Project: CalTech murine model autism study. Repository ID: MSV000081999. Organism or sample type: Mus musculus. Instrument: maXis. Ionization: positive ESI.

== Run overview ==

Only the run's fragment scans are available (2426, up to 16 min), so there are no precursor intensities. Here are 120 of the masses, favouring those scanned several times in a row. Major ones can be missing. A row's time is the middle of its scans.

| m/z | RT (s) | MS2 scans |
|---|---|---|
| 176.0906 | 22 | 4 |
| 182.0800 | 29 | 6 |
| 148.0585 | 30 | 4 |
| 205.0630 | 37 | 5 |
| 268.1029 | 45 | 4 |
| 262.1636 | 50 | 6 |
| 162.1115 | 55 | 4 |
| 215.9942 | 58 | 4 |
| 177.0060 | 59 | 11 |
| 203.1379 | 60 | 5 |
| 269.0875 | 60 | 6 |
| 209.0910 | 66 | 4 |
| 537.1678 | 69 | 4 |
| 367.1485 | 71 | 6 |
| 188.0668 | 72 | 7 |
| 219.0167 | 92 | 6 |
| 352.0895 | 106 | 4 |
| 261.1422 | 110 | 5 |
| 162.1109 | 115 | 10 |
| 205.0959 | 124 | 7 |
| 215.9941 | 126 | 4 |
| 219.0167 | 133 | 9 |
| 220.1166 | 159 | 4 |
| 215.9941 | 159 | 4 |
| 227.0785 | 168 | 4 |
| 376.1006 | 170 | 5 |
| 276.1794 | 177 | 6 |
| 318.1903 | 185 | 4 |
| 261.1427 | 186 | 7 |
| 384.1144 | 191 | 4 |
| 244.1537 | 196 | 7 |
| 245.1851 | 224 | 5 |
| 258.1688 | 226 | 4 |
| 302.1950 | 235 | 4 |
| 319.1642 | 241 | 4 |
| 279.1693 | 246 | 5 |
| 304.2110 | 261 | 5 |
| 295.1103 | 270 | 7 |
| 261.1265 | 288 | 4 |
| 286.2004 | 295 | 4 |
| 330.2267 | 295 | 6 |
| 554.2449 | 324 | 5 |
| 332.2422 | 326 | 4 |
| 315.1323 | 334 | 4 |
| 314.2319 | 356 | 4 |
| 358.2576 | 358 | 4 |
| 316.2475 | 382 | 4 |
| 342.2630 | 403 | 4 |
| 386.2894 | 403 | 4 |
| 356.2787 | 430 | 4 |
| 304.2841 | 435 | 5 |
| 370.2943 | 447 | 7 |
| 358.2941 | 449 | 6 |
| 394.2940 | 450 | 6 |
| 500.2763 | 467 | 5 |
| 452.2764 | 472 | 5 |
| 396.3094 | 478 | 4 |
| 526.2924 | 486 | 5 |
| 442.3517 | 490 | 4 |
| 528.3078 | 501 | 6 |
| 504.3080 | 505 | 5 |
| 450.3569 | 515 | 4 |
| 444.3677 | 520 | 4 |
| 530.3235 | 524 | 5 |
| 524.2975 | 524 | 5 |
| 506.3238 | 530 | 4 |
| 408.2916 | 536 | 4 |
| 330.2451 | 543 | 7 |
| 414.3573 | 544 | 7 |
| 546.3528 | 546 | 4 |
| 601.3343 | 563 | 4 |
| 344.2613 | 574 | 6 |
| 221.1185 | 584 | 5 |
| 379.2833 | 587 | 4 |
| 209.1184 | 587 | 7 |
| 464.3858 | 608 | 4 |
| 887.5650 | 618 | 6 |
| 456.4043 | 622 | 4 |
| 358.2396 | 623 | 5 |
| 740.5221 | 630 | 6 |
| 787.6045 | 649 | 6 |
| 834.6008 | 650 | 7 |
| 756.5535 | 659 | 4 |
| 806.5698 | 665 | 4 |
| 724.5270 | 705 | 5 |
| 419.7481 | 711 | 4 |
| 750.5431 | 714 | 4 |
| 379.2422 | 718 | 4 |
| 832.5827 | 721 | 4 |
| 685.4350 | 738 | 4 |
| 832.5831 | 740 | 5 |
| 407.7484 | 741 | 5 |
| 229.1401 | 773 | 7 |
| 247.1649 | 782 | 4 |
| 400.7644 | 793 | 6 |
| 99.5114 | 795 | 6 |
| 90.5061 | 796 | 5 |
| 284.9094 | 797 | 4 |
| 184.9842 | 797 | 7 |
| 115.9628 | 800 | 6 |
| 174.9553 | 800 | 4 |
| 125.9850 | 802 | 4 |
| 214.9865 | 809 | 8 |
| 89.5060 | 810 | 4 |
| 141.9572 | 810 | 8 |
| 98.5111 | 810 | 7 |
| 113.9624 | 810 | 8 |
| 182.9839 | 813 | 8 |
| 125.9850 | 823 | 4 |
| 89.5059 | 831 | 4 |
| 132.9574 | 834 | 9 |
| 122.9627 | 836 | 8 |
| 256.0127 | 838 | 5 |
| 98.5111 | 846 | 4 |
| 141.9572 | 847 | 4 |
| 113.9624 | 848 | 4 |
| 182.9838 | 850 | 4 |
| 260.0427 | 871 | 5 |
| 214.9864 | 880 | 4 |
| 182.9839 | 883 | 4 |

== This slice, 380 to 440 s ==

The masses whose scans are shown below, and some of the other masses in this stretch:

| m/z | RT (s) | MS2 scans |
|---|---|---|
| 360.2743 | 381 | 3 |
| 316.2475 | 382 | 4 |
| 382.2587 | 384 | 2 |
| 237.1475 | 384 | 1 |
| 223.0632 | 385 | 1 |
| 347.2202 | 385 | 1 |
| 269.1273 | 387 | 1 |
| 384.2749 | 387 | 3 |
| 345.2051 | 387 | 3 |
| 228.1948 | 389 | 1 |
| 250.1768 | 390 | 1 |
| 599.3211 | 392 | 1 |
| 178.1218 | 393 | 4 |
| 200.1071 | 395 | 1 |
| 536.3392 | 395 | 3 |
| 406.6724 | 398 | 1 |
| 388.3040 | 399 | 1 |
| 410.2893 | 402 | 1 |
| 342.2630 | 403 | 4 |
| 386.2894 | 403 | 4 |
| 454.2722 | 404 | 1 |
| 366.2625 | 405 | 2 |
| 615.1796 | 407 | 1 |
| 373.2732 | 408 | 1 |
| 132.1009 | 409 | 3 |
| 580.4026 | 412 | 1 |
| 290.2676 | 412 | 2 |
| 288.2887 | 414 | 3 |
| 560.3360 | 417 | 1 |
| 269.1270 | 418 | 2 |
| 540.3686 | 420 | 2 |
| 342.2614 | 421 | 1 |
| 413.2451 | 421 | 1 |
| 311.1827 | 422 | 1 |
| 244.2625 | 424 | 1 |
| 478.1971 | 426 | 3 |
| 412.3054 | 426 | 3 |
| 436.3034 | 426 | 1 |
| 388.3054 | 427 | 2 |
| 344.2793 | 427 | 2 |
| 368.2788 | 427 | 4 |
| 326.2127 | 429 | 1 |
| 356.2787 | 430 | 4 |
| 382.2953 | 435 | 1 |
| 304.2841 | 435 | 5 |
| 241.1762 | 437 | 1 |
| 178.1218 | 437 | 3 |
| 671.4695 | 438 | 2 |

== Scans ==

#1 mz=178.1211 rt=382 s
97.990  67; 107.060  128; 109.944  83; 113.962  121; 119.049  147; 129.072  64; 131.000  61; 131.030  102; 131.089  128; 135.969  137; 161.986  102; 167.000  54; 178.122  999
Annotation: The ion is C11H16NO+. This scan alone may not settle the call.

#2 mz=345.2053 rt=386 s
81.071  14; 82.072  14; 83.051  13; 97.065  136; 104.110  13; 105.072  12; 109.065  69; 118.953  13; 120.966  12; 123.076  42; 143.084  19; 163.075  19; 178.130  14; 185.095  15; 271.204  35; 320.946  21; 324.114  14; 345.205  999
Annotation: Likely formula C21H28O4 ([M+H]+, ion C21H29O4+). (p = 0.82). Class: Steroids and steroid derivatives.
Peak assignments:
m/z 345.205 precursor
m/z 271.204 C19H27O+ (C2H2O3 lost)
m/z 185.095 C13H13O+
m/z 163.075 C10H11O2+
m/z 143.084 C11H11+
m/z 109.065 C7H9O+
m/z 97.065 C6H9O+
Structure candidates for C21H28O4 [M+H]+, most likely first:
CC12CCC(=O)C=C1CCC1C2CCC2(C)C1CC1OCC(=O)C12O: 0.08
CC(=O)OC1C(=O)CC2C3CCC4=CC(=O)CCC4(C)C3CCC12C: 0.05
CC(=O)C1CC(=O)C2C3C(O)CC4=CC(=O)CCC4(C)C3CCC12C: 0.05
CC(=O)C1(O)CC(=O)C2C3CCC4=CC(=O)CCC4(C)C3CCC21C: 0.04
CC12CCC(=O)C=C1CCC1C2CCC2(C)C(C(=O)C(=O)O)CCC12: 0.04
other: 0.74

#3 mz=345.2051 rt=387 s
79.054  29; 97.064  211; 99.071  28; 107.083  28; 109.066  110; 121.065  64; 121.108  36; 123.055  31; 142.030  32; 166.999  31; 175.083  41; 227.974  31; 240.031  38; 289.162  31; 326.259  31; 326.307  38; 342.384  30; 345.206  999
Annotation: The ion is C21H29O4+.

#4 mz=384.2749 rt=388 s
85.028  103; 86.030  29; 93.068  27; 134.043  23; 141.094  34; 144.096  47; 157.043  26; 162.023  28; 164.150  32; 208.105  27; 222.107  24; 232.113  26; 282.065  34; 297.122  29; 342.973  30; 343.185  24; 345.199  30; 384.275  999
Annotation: Tentative composition C21H38NO5+.

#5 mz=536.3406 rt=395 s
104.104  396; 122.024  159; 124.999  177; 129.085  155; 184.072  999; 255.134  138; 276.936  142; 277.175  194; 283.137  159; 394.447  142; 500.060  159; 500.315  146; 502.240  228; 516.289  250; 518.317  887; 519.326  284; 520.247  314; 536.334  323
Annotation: Precursor loses 2 H2O to 500.315.

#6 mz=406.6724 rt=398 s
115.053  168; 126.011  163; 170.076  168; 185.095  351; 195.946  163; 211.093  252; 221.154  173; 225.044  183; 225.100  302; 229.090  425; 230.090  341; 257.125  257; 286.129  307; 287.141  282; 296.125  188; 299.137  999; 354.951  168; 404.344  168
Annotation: By mass alone: 115.053 C9H7+.

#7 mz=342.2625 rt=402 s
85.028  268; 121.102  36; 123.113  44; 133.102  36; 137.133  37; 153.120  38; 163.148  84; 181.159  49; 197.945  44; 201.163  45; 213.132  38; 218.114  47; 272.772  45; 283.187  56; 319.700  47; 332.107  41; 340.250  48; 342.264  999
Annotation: Tentative composition C19H36NO4+.

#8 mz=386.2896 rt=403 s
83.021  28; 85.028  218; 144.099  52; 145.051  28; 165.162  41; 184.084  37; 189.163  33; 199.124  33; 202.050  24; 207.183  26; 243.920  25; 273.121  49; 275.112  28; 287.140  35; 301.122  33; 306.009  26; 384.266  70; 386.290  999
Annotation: Tentative composition C21H40NO5+.

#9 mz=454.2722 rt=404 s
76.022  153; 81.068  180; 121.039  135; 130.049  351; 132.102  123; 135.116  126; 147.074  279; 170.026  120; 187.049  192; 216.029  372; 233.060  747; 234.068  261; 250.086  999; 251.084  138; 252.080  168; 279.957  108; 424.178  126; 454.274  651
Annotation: Tentative formulas, best first: C23H40N3O4S+, score 0.09. By mass alone: 135.116 C10H15+, 132.102 C6H14NO2+, 130.049 C5H8NO3+.

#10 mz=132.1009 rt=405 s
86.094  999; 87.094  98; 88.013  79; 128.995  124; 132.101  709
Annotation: The ion is C6H14NO2+. This scan alone may not settle the call.

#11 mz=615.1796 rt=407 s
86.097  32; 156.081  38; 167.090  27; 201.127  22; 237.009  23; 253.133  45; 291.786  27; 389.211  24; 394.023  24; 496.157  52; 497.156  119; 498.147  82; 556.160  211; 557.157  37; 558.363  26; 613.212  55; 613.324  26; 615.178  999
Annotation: By mass alone: 156.081 C11H10N+, 86.097 C5H12N+. Often a marker: 86.097 (leucine or isoleucine immonium); isomers are possible.

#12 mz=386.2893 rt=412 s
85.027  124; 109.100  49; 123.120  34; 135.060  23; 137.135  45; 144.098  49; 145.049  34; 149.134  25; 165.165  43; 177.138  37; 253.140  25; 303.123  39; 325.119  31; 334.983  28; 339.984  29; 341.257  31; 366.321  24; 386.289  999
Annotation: Tentative composition C21H40NO5+.

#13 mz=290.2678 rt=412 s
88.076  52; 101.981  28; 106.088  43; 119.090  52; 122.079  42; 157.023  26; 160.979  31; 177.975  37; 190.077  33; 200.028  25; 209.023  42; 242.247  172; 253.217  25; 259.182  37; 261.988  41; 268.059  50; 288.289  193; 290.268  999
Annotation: Tentative composition C16H36NO3+.

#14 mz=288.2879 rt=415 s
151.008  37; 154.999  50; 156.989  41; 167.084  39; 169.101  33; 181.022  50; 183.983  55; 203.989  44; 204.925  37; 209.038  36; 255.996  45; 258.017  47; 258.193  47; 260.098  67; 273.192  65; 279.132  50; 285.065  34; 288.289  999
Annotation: The ion is C17H38NO2+. This scan alone may not settle the call.

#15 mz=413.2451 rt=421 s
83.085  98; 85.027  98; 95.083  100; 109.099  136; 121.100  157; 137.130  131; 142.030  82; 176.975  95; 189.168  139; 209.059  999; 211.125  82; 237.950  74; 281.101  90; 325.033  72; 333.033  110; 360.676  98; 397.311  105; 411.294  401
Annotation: By mass alone: 83.085 C6H11+.

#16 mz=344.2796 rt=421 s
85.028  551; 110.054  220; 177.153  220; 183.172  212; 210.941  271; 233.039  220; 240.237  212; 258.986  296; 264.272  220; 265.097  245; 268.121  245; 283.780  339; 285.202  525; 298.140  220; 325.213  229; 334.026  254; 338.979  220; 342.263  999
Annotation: Tentative formulas, best first: C19H38NO4+, score 0.14. By mass alone: 85.028 C4H5O2+.

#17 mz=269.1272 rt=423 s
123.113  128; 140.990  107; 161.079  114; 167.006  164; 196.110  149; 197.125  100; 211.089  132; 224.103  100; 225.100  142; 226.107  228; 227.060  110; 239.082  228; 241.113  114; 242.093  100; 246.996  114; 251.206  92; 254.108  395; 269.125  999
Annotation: Likely formula C16H16N2O2 ([M+H]+, ion C16H17N2O2+).

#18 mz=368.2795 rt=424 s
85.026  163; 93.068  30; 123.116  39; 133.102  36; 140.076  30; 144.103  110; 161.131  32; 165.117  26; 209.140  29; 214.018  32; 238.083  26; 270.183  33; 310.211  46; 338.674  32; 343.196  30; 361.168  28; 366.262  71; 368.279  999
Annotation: Tentative composition C21H38NO4+.

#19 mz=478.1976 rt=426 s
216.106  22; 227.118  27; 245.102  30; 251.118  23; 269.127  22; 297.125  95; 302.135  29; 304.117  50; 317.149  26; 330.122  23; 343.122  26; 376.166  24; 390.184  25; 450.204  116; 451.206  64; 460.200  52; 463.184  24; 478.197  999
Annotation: Tentative composition C26H28N3O6+. This scan alone may not settle the call. (p = 0.81).
Peak assignments:
m/z 478.197 precursor
m/z 376.166 C24H24O4+•
m/z 343.122 C25H15N2+
m/z 330.122 C20H16N3O2+
m/z 304.117 C16H18NO5+
m/z 297.125 C22H17O+
m/z 269.127 C16H17N2O2+
m/z 251.118 C16H15N2O+
m/z 245.102 C11H17O6+

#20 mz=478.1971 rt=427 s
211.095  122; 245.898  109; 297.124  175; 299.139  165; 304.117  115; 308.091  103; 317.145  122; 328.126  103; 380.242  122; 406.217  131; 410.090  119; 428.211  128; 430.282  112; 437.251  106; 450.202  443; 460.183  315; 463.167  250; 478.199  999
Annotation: Tentative formulas, best first: C24H30F2N3O3S+, score 0.16; C23H34ClNNaO6+, score 0.14. Precursor loses H2O to 460.183, CO to 450.202.

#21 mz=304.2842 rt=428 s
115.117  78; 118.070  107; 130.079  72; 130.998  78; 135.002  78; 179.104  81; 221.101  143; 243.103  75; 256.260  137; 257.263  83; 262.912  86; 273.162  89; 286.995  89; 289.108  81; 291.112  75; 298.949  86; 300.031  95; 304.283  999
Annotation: Tentative composition C17H38NO3+. This scan alone may not settle the call.

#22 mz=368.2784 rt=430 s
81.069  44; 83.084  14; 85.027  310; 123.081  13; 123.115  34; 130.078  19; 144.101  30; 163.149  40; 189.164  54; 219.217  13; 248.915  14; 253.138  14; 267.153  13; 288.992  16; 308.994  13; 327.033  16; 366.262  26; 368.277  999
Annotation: Tentative composition C21H38NO4+. This scan alone may not settle the call.

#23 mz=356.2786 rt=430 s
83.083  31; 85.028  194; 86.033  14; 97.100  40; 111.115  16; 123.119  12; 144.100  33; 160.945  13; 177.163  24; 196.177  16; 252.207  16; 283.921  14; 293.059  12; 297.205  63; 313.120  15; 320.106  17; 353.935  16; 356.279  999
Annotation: acylcarnitine; CAR 13:1; C20H37NO4; [M+H]+.
Peak assignments:
m/z 356.279 precursor
m/z 297.205 C17H29O4+ (C3H9N lost)
m/z 177.163 C13H21+
m/z 111.115 C8H15+
m/z 97.100 C7H13+
m/z 85.028 C4H5O2+

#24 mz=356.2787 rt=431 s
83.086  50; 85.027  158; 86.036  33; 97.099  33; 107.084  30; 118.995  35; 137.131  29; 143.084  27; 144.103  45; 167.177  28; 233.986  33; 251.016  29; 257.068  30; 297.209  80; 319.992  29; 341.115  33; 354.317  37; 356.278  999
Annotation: The ion is C20H38NO4+.

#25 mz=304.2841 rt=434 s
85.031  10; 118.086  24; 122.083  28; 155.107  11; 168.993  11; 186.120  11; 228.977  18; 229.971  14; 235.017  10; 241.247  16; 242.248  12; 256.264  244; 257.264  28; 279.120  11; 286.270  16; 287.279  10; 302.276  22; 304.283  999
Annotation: Tentative composition C17H38NO3+. This scan alone may not settle the call.

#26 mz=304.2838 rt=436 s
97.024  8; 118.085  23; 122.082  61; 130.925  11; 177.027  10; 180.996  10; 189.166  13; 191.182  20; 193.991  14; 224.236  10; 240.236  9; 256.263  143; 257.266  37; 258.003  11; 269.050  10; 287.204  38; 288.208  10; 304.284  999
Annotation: Tentative composition C17H38NO3+. (p = 0.83).
Peak assignments:
m/z 304.284 precursor
m/z 256.263 C16H34NO+ (CH4O2 lost)
m/z 224.236 C15H30N+
m/z 122.082 C4H12NO3+
m/z 118.085 C5H12NO2+

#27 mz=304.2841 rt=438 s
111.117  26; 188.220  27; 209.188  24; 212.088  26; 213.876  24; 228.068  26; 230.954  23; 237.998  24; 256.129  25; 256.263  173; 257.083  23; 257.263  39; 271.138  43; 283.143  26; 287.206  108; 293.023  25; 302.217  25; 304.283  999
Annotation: Tentative composition C17H38NO3+.

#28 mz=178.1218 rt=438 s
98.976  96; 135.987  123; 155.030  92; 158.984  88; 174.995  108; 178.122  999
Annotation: Tentative composition C11H16NO+. This scan alone may not settle the call.

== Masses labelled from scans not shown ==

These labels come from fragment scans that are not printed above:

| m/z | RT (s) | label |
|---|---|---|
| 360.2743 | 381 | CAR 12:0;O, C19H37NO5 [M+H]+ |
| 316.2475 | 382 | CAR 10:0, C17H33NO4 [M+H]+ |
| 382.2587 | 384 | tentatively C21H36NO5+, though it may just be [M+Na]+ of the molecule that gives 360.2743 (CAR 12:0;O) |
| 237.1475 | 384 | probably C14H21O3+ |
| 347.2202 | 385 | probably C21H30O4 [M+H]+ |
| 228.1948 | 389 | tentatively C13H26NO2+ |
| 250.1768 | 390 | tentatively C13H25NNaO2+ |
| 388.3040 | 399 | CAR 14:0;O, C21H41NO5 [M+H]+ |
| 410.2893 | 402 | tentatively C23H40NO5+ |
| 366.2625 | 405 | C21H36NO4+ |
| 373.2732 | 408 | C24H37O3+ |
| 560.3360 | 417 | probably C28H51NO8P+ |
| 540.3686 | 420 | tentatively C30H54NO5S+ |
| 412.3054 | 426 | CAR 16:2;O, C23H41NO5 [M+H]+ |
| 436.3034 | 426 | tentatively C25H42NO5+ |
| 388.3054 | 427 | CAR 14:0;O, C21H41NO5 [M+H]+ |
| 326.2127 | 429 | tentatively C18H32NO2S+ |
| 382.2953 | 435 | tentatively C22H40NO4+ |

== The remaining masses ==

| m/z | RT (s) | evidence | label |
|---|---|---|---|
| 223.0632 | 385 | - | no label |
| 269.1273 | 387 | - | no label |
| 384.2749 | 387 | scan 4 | tentatively C21H38NO5+ |
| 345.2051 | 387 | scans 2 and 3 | probably C21H28O4 [M+H]+ |
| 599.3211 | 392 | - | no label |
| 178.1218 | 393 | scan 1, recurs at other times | probably C11H16NO+ (perhaps background, or a peak's tail) |
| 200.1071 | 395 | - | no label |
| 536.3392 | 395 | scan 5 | no label |
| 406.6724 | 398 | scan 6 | no label |
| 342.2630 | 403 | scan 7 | tentatively C19H36NO4+ |
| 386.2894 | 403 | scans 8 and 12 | tentatively C21H40NO5+ |
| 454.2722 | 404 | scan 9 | no label |
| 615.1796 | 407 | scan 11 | no label |
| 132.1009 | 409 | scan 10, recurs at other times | probably C6H14NO2+ (perhaps background, or a peak's tail) |
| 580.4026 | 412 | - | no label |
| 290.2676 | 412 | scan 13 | tentatively C16H36NO3+ |
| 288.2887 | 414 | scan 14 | probably C17H38NO2+ |
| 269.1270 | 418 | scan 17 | probably C16H16N2O2 [M+H]+ |
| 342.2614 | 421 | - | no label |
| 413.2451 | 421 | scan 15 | no label |
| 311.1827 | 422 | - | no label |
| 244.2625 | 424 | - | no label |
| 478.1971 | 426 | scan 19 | tentatively C26H28N3O6+ |
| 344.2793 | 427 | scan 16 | no label |
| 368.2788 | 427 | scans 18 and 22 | tentatively C21H38NO4+ |
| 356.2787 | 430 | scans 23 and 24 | CAR 13:1, C20H37NO4 [M+H]+ |
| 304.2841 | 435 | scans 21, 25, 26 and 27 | tentatively C17H38NO3+ |
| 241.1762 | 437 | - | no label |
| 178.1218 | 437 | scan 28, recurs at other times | tentatively C11H16NO+ (perhaps background, or a peak's tail) |
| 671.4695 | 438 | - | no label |